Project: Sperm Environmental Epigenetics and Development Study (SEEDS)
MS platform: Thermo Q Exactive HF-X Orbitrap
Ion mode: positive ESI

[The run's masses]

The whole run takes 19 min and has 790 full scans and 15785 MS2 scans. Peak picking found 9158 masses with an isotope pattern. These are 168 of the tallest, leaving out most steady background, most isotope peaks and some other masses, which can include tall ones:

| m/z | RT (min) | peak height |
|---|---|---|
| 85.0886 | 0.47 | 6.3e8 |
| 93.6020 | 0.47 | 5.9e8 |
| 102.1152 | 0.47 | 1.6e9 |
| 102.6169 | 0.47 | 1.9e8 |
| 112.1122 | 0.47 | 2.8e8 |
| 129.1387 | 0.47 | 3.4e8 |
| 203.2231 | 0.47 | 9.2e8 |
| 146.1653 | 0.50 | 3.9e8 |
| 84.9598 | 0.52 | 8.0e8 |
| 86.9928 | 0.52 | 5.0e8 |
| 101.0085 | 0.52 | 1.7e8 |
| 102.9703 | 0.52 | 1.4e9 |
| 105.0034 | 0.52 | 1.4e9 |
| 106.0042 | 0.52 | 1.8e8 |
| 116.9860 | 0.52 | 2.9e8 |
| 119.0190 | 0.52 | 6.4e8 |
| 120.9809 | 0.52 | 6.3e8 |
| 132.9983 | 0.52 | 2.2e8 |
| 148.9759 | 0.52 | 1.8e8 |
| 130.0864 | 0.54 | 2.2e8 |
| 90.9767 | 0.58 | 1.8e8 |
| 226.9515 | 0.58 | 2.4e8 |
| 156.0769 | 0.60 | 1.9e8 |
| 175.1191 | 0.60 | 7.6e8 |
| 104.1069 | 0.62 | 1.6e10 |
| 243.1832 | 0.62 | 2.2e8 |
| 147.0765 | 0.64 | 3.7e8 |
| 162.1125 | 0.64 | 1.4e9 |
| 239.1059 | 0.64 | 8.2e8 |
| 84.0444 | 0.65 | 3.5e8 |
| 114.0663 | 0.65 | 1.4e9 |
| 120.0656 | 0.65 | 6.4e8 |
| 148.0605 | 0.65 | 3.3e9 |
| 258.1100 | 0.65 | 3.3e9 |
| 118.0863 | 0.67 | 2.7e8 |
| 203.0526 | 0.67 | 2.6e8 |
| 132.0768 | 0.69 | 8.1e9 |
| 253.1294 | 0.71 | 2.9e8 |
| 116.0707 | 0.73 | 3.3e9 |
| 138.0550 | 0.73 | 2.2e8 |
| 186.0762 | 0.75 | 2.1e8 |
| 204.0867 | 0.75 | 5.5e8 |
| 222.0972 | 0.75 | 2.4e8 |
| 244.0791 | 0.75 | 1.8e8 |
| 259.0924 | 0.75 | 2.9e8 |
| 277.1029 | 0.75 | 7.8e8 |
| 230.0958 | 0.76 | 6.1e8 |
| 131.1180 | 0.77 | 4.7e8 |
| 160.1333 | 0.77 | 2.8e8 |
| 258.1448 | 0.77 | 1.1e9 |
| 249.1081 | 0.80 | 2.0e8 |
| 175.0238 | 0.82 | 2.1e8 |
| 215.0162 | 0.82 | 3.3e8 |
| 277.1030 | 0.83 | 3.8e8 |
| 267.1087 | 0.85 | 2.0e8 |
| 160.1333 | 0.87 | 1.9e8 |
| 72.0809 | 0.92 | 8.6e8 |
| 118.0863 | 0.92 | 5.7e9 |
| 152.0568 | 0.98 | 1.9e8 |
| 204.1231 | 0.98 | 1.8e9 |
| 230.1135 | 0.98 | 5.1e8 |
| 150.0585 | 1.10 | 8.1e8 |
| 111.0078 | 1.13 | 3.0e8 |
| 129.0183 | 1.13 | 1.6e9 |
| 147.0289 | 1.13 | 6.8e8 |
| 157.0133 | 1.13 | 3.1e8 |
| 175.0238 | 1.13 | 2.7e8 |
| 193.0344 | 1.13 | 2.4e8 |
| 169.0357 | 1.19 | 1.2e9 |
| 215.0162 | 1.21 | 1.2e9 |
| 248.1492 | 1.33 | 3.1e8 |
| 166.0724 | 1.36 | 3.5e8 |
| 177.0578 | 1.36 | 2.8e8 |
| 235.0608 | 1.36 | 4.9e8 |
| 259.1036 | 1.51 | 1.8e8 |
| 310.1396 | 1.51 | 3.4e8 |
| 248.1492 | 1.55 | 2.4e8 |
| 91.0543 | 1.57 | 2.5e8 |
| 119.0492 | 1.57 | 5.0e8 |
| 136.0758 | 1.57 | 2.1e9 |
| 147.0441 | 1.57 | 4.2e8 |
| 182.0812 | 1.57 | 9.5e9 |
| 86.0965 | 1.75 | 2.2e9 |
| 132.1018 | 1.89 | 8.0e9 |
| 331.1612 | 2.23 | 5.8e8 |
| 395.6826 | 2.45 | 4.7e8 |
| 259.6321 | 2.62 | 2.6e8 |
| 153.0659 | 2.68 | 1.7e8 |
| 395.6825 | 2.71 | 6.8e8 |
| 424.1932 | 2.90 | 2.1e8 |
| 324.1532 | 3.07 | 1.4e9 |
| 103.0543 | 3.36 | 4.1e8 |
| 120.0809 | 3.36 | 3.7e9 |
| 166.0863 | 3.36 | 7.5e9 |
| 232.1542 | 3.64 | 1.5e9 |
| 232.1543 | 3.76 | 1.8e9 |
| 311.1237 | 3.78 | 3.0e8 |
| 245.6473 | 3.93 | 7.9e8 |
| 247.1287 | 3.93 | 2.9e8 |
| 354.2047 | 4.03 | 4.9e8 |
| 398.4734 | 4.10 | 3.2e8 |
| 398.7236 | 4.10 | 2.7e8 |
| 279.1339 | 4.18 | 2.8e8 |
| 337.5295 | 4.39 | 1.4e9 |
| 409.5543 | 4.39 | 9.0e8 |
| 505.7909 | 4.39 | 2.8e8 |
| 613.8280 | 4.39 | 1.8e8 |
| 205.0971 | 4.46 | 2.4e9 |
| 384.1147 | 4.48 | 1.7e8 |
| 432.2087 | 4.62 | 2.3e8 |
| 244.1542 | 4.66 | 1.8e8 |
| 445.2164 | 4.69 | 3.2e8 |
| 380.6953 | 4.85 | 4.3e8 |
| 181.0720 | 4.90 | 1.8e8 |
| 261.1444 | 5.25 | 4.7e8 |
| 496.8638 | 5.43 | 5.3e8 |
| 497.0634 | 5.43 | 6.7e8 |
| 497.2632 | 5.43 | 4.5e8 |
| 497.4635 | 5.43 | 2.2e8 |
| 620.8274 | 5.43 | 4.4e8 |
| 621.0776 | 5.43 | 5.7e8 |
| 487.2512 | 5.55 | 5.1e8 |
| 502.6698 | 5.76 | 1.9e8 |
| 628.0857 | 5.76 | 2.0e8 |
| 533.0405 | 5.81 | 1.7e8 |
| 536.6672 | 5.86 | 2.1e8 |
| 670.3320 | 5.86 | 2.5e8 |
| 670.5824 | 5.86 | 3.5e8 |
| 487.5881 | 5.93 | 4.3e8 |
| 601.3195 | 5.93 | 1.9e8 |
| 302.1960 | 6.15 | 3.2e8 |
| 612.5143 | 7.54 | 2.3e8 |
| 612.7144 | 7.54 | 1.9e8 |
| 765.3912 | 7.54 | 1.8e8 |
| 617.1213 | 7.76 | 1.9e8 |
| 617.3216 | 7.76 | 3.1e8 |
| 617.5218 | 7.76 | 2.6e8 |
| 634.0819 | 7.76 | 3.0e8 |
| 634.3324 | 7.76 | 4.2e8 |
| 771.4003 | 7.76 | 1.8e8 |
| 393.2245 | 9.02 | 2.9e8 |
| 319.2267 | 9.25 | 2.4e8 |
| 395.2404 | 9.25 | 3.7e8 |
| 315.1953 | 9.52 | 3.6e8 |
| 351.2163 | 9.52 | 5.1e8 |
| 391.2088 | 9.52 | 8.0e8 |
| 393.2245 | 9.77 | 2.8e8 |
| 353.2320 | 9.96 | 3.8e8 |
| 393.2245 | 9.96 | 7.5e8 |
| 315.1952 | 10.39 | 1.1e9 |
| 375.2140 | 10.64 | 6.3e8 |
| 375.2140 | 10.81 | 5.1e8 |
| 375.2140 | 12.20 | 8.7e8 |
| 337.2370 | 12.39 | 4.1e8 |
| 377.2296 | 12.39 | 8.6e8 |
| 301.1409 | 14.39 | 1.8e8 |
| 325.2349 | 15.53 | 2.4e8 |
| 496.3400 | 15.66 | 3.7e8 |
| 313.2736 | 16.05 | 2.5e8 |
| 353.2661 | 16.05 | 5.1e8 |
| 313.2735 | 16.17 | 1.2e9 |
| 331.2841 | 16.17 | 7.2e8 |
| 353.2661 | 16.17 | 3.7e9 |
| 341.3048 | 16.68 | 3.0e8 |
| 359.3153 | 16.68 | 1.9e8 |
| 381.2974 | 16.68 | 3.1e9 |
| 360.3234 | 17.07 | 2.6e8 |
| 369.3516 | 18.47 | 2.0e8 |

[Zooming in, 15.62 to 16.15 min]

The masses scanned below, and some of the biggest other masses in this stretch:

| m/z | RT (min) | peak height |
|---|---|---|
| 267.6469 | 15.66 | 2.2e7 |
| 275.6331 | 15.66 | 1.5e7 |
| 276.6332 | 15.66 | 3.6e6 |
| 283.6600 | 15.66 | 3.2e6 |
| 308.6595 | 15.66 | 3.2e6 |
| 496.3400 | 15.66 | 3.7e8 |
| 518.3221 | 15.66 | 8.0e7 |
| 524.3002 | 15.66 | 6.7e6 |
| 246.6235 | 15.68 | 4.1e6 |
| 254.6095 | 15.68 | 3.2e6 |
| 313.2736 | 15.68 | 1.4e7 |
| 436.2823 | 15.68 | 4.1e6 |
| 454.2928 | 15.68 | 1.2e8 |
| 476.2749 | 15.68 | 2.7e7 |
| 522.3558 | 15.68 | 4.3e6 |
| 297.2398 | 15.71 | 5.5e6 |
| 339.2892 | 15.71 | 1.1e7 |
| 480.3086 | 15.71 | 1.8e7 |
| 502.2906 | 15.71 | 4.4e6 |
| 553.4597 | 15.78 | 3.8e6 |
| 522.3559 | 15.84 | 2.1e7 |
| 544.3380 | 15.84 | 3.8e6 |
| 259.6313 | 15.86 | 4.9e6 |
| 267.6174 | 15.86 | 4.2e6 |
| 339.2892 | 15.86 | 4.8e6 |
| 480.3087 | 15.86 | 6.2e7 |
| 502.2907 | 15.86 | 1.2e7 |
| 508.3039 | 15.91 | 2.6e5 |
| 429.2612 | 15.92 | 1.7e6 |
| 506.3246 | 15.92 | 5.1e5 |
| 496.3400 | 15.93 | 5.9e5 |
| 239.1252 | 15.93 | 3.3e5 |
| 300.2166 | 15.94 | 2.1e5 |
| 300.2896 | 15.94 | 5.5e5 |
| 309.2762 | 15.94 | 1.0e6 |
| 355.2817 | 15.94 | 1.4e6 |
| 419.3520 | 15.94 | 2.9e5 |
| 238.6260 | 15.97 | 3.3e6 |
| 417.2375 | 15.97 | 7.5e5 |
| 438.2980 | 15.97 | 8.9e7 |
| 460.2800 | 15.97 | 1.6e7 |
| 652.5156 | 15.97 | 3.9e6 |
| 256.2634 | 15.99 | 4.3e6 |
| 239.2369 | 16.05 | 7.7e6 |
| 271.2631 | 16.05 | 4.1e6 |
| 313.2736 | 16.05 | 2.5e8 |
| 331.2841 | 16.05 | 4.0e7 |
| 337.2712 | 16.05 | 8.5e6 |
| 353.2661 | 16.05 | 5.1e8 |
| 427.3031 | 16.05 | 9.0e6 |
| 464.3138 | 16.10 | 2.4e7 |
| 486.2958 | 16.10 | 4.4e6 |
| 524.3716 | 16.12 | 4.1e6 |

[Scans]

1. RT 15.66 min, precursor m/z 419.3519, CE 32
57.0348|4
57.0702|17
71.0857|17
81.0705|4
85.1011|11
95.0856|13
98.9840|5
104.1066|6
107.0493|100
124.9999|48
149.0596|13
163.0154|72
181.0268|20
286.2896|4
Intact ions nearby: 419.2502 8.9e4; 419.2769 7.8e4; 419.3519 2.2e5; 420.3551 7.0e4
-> Tentative composition C27H47O3+. Estimated probability 0.79.
Structure candidates for C27H46O3 [M+H]+, most likely first:
  0.16 octadecyl 3-(4-hydroxyphenyl)propanoate, CCCCCCCCCCCCCCCCCCOC(=O)CCc1ccc(O)cc1
  0.08 nonadecyl 2-(4-hydroxyphenyl)acetate, CCCCCCCCCCCCCCCCCCCOC(=O)Cc1ccc(O)cc1
  0.06 3-(4-octadecoxyphenyl)propanoic acid, CCCCCCCCCCCCCCCCCCOc1ccc(CCC(=O)O)cc1
  0.06 3-(4-hydroxyphenyl)propyl octadecanoate, CCCCCCCCCCCCCCCCCC(=O)OCCCc1ccc(O)cc1
  0.64 other
Fragment ions:
  57.0702 C4H9+
  71.0857 C5H11+
  81.0705 C6H9+
  85.1011 C6H13+
  95.0856 C7H11+
  107.0493 C7H7O+
  149.0596 C9H9O2+

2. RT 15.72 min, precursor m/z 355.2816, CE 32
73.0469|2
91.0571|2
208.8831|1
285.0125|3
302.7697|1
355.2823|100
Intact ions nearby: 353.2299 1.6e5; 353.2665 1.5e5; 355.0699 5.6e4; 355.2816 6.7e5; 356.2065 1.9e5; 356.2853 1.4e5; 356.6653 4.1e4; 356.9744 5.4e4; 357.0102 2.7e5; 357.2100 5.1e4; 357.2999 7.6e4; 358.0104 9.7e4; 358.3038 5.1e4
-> Likely siloxane background ion. This scan alone may not settle the call. Estimated probability 0.93.

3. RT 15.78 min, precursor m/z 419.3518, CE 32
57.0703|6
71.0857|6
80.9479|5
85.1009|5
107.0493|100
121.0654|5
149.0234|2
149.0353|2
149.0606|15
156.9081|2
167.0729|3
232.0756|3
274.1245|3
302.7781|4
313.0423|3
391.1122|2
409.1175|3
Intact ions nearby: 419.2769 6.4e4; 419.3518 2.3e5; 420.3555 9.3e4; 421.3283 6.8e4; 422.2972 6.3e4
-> Tentative composition C27H47O3+. This scan alone may not settle the call. Estimated probability 0.77.
Structure candidates for C27H46O3 [M+H]+, most likely first:
  0.12 octadecyl 3-(4-hydroxyphenyl)propanoate, CCCCCCCCCCCCCCCCCCOC(=O)CCc1ccc(O)cc1
  0.06 nonadecyl 2-(4-hydroxyphenyl)acetate, CCCCCCCCCCCCCCCCCCCOC(=O)Cc1ccc(O)cc1
  0.05 3-(4-octadecoxyphenyl)propanoic acid, CCCCCCCCCCCCCCCCCCOc1ccc(CCC(=O)O)cc1
  0.04 3-(4-hydroxyphenyl)propyl octadecanoate, CCCCCCCCCCCCCCCCCC(=O)OCCCc1ccc(O)cc1
  0.73 other
Fragment ions:
  57.0703 C4H9+
  71.0857 C5H11+
  85.1009 C6H13+
  107.0493 C7H7O+
  121.0654 C8H9O+
  149.0606 C9H9O2+

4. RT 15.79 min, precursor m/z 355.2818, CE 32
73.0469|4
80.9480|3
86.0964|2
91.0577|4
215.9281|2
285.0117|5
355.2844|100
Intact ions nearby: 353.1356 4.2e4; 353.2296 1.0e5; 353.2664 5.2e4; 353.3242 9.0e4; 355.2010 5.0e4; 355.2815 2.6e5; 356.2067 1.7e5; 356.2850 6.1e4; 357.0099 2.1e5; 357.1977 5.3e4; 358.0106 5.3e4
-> Likely siloxane background ion. Estimated probability 0.95.

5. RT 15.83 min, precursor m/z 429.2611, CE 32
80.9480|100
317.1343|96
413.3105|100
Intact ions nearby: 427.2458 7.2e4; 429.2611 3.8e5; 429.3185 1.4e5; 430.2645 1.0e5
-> The ion is C24H38NaO5+. This scan alone may not settle the call.

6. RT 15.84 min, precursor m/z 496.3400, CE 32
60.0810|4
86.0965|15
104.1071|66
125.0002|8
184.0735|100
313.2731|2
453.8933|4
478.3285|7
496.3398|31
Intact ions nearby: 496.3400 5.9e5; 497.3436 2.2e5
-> LPC 16:0, C24H50NO7P, [M+H]+; lysophosphatidylcholine by its class-specific fragments.
Fragment ions:
  60.0810 C3H10N+
  86.0965 C5H12N+
  104.1071 C5H14NO+
  125.0002 C2H6O4P+
  184.0735 C5H15NO4P+
  478.3285 C24H49NO6P+ (loss of H2O)
  496.3398 C24H51NO7P+ (precursor)

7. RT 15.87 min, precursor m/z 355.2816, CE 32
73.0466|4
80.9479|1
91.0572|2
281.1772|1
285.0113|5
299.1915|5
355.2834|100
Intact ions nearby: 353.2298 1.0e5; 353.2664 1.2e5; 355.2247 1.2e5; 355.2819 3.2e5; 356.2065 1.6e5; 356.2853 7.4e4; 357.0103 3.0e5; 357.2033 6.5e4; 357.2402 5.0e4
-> Likely siloxane background ion. This scan alone may not settle the call. Estimated probability 0.93.

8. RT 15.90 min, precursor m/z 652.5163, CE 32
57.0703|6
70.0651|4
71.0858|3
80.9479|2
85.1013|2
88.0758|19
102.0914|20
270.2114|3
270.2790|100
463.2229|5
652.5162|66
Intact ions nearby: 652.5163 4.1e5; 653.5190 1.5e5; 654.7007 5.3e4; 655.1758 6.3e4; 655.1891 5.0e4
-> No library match. Formula candidates: C38H70NO7+, score 0.47. By mass alone: 102.0914 C5H12NO+, 88.0758 C4H10NO+, 57.0703 C4H9+.

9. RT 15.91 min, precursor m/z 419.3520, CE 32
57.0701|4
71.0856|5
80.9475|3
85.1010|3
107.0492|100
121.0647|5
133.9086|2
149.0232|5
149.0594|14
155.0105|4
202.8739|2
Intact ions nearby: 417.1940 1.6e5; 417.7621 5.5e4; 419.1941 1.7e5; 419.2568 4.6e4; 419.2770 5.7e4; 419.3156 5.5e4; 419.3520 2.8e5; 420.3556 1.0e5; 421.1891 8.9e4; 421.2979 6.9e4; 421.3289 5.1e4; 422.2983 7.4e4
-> Likely formula C27H46O3 ([M+H]+, ion C27H47O3+). Estimated probability 0.97. Class: Fatty Acyls. The spectrum may be mixed.
Structure candidates for C27H46O3 [M+H]+, most likely first:
  0.29 octadecyl 3-(4-hydroxyphenyl)propanoate, CCCCCCCCCCCCCCCCCCOC(=O)CCc1ccc(O)cc1
  0.71 other
Fragment ions:
  57.0701 C4H9+
  71.0856 C5H11+
  107.0492 C7H7O+
  121.0647 C8H9O+
  149.0594 C9H9O2+

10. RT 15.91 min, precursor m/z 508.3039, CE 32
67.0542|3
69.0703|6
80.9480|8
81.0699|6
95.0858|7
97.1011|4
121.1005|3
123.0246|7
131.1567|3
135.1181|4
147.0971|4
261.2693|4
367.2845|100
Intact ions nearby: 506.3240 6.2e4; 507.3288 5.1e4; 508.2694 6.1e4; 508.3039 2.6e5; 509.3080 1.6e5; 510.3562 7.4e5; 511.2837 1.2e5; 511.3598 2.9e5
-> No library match. Formula: undetermined. Mass differences fit C2H8NO4P to 367.2845. By mass alone: 95.0858 C7H11+, 81.0699 C6H9+, 69.0703 C5H9+.

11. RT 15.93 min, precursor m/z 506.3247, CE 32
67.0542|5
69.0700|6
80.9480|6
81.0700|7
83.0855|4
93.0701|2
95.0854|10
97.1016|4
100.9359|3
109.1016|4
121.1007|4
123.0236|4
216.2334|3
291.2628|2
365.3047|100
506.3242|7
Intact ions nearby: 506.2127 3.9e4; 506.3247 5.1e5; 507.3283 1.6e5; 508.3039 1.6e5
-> LPE 20:2, C25H48NO7P, [M+H]+; lysophosphatidylethanolamine by its class-specific fragments.
Fragment ions:
  67.0542 C5H7+
  69.0700 C5H9+
  81.0700 C6H9+
  83.0855 C6H11+
  95.0854 C7H11+
  121.1007 C9H13+
  365.3047 C23H41O3+ (loss of C2H8NO4P)
  506.3242 C25H49NO7P+ (precursor)

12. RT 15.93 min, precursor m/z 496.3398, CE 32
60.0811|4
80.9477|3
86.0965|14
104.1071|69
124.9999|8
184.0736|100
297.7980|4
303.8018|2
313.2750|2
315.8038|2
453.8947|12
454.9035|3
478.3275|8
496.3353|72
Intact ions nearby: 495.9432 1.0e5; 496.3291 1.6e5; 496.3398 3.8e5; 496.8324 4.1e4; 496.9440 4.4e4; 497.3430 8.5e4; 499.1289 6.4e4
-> lysophosphatidylcholine; LPC 16:0; C24H50NO7P; [M+H]+.
Fragment ions:
  86.0965 C5H12N+
  104.1071 C5H14NO+
  124.9999 C2H6O4P+
  184.0736 C5H15NO4P+
  496.3353 C24H51NO7P+ (precursor)

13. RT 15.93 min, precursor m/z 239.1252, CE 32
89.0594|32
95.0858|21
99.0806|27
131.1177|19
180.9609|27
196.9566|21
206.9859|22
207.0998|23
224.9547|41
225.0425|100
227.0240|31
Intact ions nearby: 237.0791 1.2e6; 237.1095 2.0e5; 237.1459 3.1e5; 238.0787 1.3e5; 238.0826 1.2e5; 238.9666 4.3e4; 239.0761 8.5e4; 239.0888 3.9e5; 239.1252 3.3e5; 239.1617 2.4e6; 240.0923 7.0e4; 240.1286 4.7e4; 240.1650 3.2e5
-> Likely metal adduct ion. Estimated probability 0.92. The spectrum may be mixed.

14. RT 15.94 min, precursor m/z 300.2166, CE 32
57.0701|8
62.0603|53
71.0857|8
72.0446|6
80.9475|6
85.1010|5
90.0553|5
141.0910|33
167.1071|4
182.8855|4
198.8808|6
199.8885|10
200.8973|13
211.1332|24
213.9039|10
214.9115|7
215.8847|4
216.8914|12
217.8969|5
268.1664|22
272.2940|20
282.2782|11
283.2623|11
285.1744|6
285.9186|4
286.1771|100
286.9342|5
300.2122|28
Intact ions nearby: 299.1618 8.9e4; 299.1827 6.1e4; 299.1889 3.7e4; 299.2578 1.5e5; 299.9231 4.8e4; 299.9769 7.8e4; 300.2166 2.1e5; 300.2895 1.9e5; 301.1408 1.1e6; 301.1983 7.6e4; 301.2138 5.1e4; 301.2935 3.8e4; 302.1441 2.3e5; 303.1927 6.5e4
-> Tentative composition C16H30NO4+. The call may need more than this one scan. The spectrum may be mixed.

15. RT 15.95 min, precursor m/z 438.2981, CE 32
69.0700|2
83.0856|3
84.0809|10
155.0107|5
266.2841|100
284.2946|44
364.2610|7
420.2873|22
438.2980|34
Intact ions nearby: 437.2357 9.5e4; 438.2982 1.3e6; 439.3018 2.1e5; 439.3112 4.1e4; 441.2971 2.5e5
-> LPE O-16:1, C21H44NO6P, [M+H]+ (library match). Class: ether lysophosphatidylethanolamine.
Fragment ions:
  83.0856 C6H11+
  84.0809 C5H10N+
  155.0107 C3H8O5P+
  266.2841 C18H36N+ (loss of C3H9O6P)
  284.2946 C18H38NO+ (loss of C3H7O5P)
  364.2610 C18H39NO4P+ (loss of C3H6O2)
  420.2873 C21H43NO5P+ (loss of H2O)
  438.2980 C21H45NO6P+ (precursor)

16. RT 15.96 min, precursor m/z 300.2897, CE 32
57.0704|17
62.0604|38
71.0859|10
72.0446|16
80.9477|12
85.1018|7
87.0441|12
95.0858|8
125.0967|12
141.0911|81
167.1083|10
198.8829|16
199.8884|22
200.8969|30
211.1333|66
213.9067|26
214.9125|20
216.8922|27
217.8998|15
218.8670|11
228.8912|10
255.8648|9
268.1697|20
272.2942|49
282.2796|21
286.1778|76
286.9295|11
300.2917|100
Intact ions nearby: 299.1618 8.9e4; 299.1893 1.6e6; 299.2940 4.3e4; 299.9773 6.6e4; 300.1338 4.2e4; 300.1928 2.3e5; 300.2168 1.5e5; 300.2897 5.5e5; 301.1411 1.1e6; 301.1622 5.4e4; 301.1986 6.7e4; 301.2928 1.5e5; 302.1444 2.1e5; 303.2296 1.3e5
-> Level 3: NAE 16:0 | C18H37NO2 | [M+H]+. The spectrum gives chain length, not branching or attachment site.
Fragment ions:
  57.0704 C4H9+
  62.0604 C2H8NO+
  71.0859 C5H11+
  72.0446 C3H6NO+
  85.1018 C6H13+
  87.0441 C4H7O2+
  95.0858 C7H11+
  125.0967 C8H13O+
  141.0911 C8H13O2+
  272.2942 C17H38NO+ (loss of CO)
  282.2796 C18H36NO+ (loss of H2O)
  300.2917 C18H38NO2+ (precursor)

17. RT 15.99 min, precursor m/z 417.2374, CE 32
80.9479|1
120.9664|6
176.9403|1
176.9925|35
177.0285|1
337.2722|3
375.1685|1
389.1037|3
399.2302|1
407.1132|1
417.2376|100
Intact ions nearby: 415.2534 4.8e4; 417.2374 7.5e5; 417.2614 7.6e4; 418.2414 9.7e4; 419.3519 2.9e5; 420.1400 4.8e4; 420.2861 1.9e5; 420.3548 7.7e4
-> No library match. Formula candidates: C19H39NaO6P+, score 0.33.

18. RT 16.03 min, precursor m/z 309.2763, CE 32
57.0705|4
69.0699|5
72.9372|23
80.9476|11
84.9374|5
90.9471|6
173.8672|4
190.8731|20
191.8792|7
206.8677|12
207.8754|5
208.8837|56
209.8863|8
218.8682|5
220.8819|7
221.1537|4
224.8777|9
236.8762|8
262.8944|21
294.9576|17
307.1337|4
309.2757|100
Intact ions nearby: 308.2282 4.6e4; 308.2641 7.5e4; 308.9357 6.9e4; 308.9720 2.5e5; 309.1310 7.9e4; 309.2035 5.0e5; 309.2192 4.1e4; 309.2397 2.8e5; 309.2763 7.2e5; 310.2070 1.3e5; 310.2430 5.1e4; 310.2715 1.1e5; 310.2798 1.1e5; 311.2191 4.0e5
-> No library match. Formula: undetermined. By mass alone: 69.0699 C5H9+, 57.0705 C4H9+. The spectrum may be mixed.

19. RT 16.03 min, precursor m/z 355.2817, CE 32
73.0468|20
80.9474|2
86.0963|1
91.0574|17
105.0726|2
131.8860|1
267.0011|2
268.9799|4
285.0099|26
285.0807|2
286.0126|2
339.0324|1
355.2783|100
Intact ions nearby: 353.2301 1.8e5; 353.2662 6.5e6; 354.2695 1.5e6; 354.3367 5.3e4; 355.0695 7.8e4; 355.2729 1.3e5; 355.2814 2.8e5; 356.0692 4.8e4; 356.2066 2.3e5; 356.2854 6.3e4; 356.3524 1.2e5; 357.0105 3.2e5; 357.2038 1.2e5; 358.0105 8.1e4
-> Likely siloxane background ion. Estimated probability 0.95.

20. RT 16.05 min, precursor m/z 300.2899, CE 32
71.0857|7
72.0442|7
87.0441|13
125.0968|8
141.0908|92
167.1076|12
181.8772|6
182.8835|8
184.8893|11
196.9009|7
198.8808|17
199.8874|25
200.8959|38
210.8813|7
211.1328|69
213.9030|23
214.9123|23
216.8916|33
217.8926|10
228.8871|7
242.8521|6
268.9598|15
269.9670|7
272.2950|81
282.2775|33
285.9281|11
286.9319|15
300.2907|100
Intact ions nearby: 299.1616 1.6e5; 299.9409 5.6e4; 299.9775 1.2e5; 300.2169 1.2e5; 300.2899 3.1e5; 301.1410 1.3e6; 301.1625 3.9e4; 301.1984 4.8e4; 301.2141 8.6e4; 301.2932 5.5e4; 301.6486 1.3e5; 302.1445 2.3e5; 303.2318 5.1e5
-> Likely formula C18H37NO2 ([M+H]+, ion C18H38NO2+).

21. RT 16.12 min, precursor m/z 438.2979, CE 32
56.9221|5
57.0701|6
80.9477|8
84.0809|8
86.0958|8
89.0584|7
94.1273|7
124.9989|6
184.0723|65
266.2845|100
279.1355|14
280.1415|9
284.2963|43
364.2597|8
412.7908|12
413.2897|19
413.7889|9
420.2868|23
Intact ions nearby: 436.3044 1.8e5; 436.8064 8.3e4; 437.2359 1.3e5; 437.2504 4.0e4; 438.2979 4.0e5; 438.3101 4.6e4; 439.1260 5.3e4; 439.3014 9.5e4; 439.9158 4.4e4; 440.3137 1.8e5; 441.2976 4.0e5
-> Likely the lipid LPE O-16:1 (C21H44NO6P, [M+H]+). Estimated probability 0.77.
Fragment ions:
  57.0701 C4H9+
  84.0809 C5H10N+
  86.0958 C5H12N+
  266.2845 C18H36N+ (loss of C3H9O6P)
  279.1355 C12H24O5P+ (loss of C9H21NO)
  420.2868 C21H43NO5P+ (loss of H2O)

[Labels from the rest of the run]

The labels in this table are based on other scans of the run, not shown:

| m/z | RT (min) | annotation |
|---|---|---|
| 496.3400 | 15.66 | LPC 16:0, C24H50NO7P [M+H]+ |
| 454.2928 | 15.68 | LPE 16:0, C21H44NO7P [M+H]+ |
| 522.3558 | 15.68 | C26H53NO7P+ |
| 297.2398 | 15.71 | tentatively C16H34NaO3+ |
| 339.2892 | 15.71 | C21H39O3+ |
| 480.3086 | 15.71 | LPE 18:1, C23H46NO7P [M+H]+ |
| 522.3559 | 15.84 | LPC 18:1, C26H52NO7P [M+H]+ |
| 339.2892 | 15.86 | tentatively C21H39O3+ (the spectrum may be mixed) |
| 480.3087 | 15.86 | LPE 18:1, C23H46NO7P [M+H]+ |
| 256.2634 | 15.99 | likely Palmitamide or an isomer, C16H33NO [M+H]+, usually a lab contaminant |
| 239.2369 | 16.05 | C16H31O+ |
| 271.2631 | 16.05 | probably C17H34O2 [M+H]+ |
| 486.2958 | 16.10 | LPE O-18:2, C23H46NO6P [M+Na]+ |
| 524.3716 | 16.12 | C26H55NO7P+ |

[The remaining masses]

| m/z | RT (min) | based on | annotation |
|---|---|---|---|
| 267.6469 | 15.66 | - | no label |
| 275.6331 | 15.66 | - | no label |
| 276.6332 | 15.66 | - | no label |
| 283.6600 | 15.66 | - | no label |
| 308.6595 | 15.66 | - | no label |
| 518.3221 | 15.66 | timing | probably [M+Na]+ of the molecule that gives 496.3400 (LPC 16:0) |
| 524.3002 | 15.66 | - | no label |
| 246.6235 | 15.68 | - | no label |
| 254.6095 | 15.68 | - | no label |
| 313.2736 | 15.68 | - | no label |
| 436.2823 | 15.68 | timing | probably [M+H-H2O]+ of the molecule that gives 454.2928 (LPE 16:0) |
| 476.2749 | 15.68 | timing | probably [M+Na]+ of the molecule that gives 454.2928 (LPE 16:0) |
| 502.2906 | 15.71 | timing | probably [M+Na]+ of the molecule that gives 480.3086 (LPE 18:1) |
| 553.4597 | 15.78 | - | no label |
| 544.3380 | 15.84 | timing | probably [M+Na]+ of the molecule that gives 522.3559 (LPC 18:1) |
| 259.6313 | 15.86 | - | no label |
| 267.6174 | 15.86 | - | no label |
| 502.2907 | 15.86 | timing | probably [M+Na]+ of the molecule that gives 480.3087 (LPE 18:1) |
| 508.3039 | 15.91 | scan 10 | no label |
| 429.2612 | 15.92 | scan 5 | probably C24H38NaO5+ |
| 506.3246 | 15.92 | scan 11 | LPE 20:2, C25H48NO7P [M+H]+ |
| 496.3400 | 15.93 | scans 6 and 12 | LPC 16:0, C24H50NO7P [M+H]+ |
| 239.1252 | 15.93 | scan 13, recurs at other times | probably a metal adduct ion (perhaps background, or a peak's tail) |
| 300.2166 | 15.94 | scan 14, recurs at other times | tentatively C16H30NO4+ (the spectrum may be mixed) (perhaps background, or a peak's tail) |
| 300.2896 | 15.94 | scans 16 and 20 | NAE 16:0, C18H37NO2 [M+H]+ |
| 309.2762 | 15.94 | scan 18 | no label |
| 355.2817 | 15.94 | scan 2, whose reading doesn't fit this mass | no label |
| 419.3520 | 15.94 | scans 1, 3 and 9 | probably C27H46O3 [M+H]+ (the spectrum may be mixed) |
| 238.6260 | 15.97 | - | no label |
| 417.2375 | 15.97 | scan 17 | no label |
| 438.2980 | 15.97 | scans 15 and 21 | putatively LPE O-16:1, C21H44NO6P [M+H]+ |
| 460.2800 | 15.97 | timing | probably [M+Na]+ of the molecule that gives 438.2980 (putatively LPE O-16:1) |
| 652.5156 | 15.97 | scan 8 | no label |
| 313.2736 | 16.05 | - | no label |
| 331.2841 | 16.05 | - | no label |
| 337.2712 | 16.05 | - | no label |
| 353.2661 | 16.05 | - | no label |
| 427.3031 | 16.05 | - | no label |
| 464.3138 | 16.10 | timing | probably [M+H]+ of the molecule that gives 486.2958 (LPE O-18:2) |

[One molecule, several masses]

- At 15.66 min, 2 masses probably come from one molecule, LPC 16:0 (C24H50NO7P): 496.3400 [M+H]+ and 518.3221 [M+Na]+.
- At 15.68 min, 3 masses probably come from one molecule, LPE 16:0 (C21H44NO7P): 454.2928 [M+H]+, 476.2749 [M+Na]+ and 436.2823 [M+H-H2O]+.
- At 15.71 min, 2 masses probably come from one molecule, LPE 18:1 (C23H46NO7P): 480.3086 [M+H]+ and 502.2906 [M+Na]+.
- At 15.84 min, 2 masses probably come from one molecule, LPC 18:1 (C26H52NO7P): 522.3559 [M+H]+ and 544.3380 [M+Na]+.
- At 15.86 min, 2 masses probably come from one molecule, LPE 18:1 (C23H46NO7P): 480.3087 [M+H]+ and 502.2907 [M+Na]+.
- At 15.97 min, 2 masses probably come from one molecule, putatively LPE O-16:1 (C21H44NO6P): 438.2980 [M+H]+ and 460.2800 [M+Na]+.
- At 16.10 min, 2 masses probably come from one molecule, LPE O-18:2 (C23H46NO6P): 486.2958 [M+Na]+ and 464.3138 [M+H]+.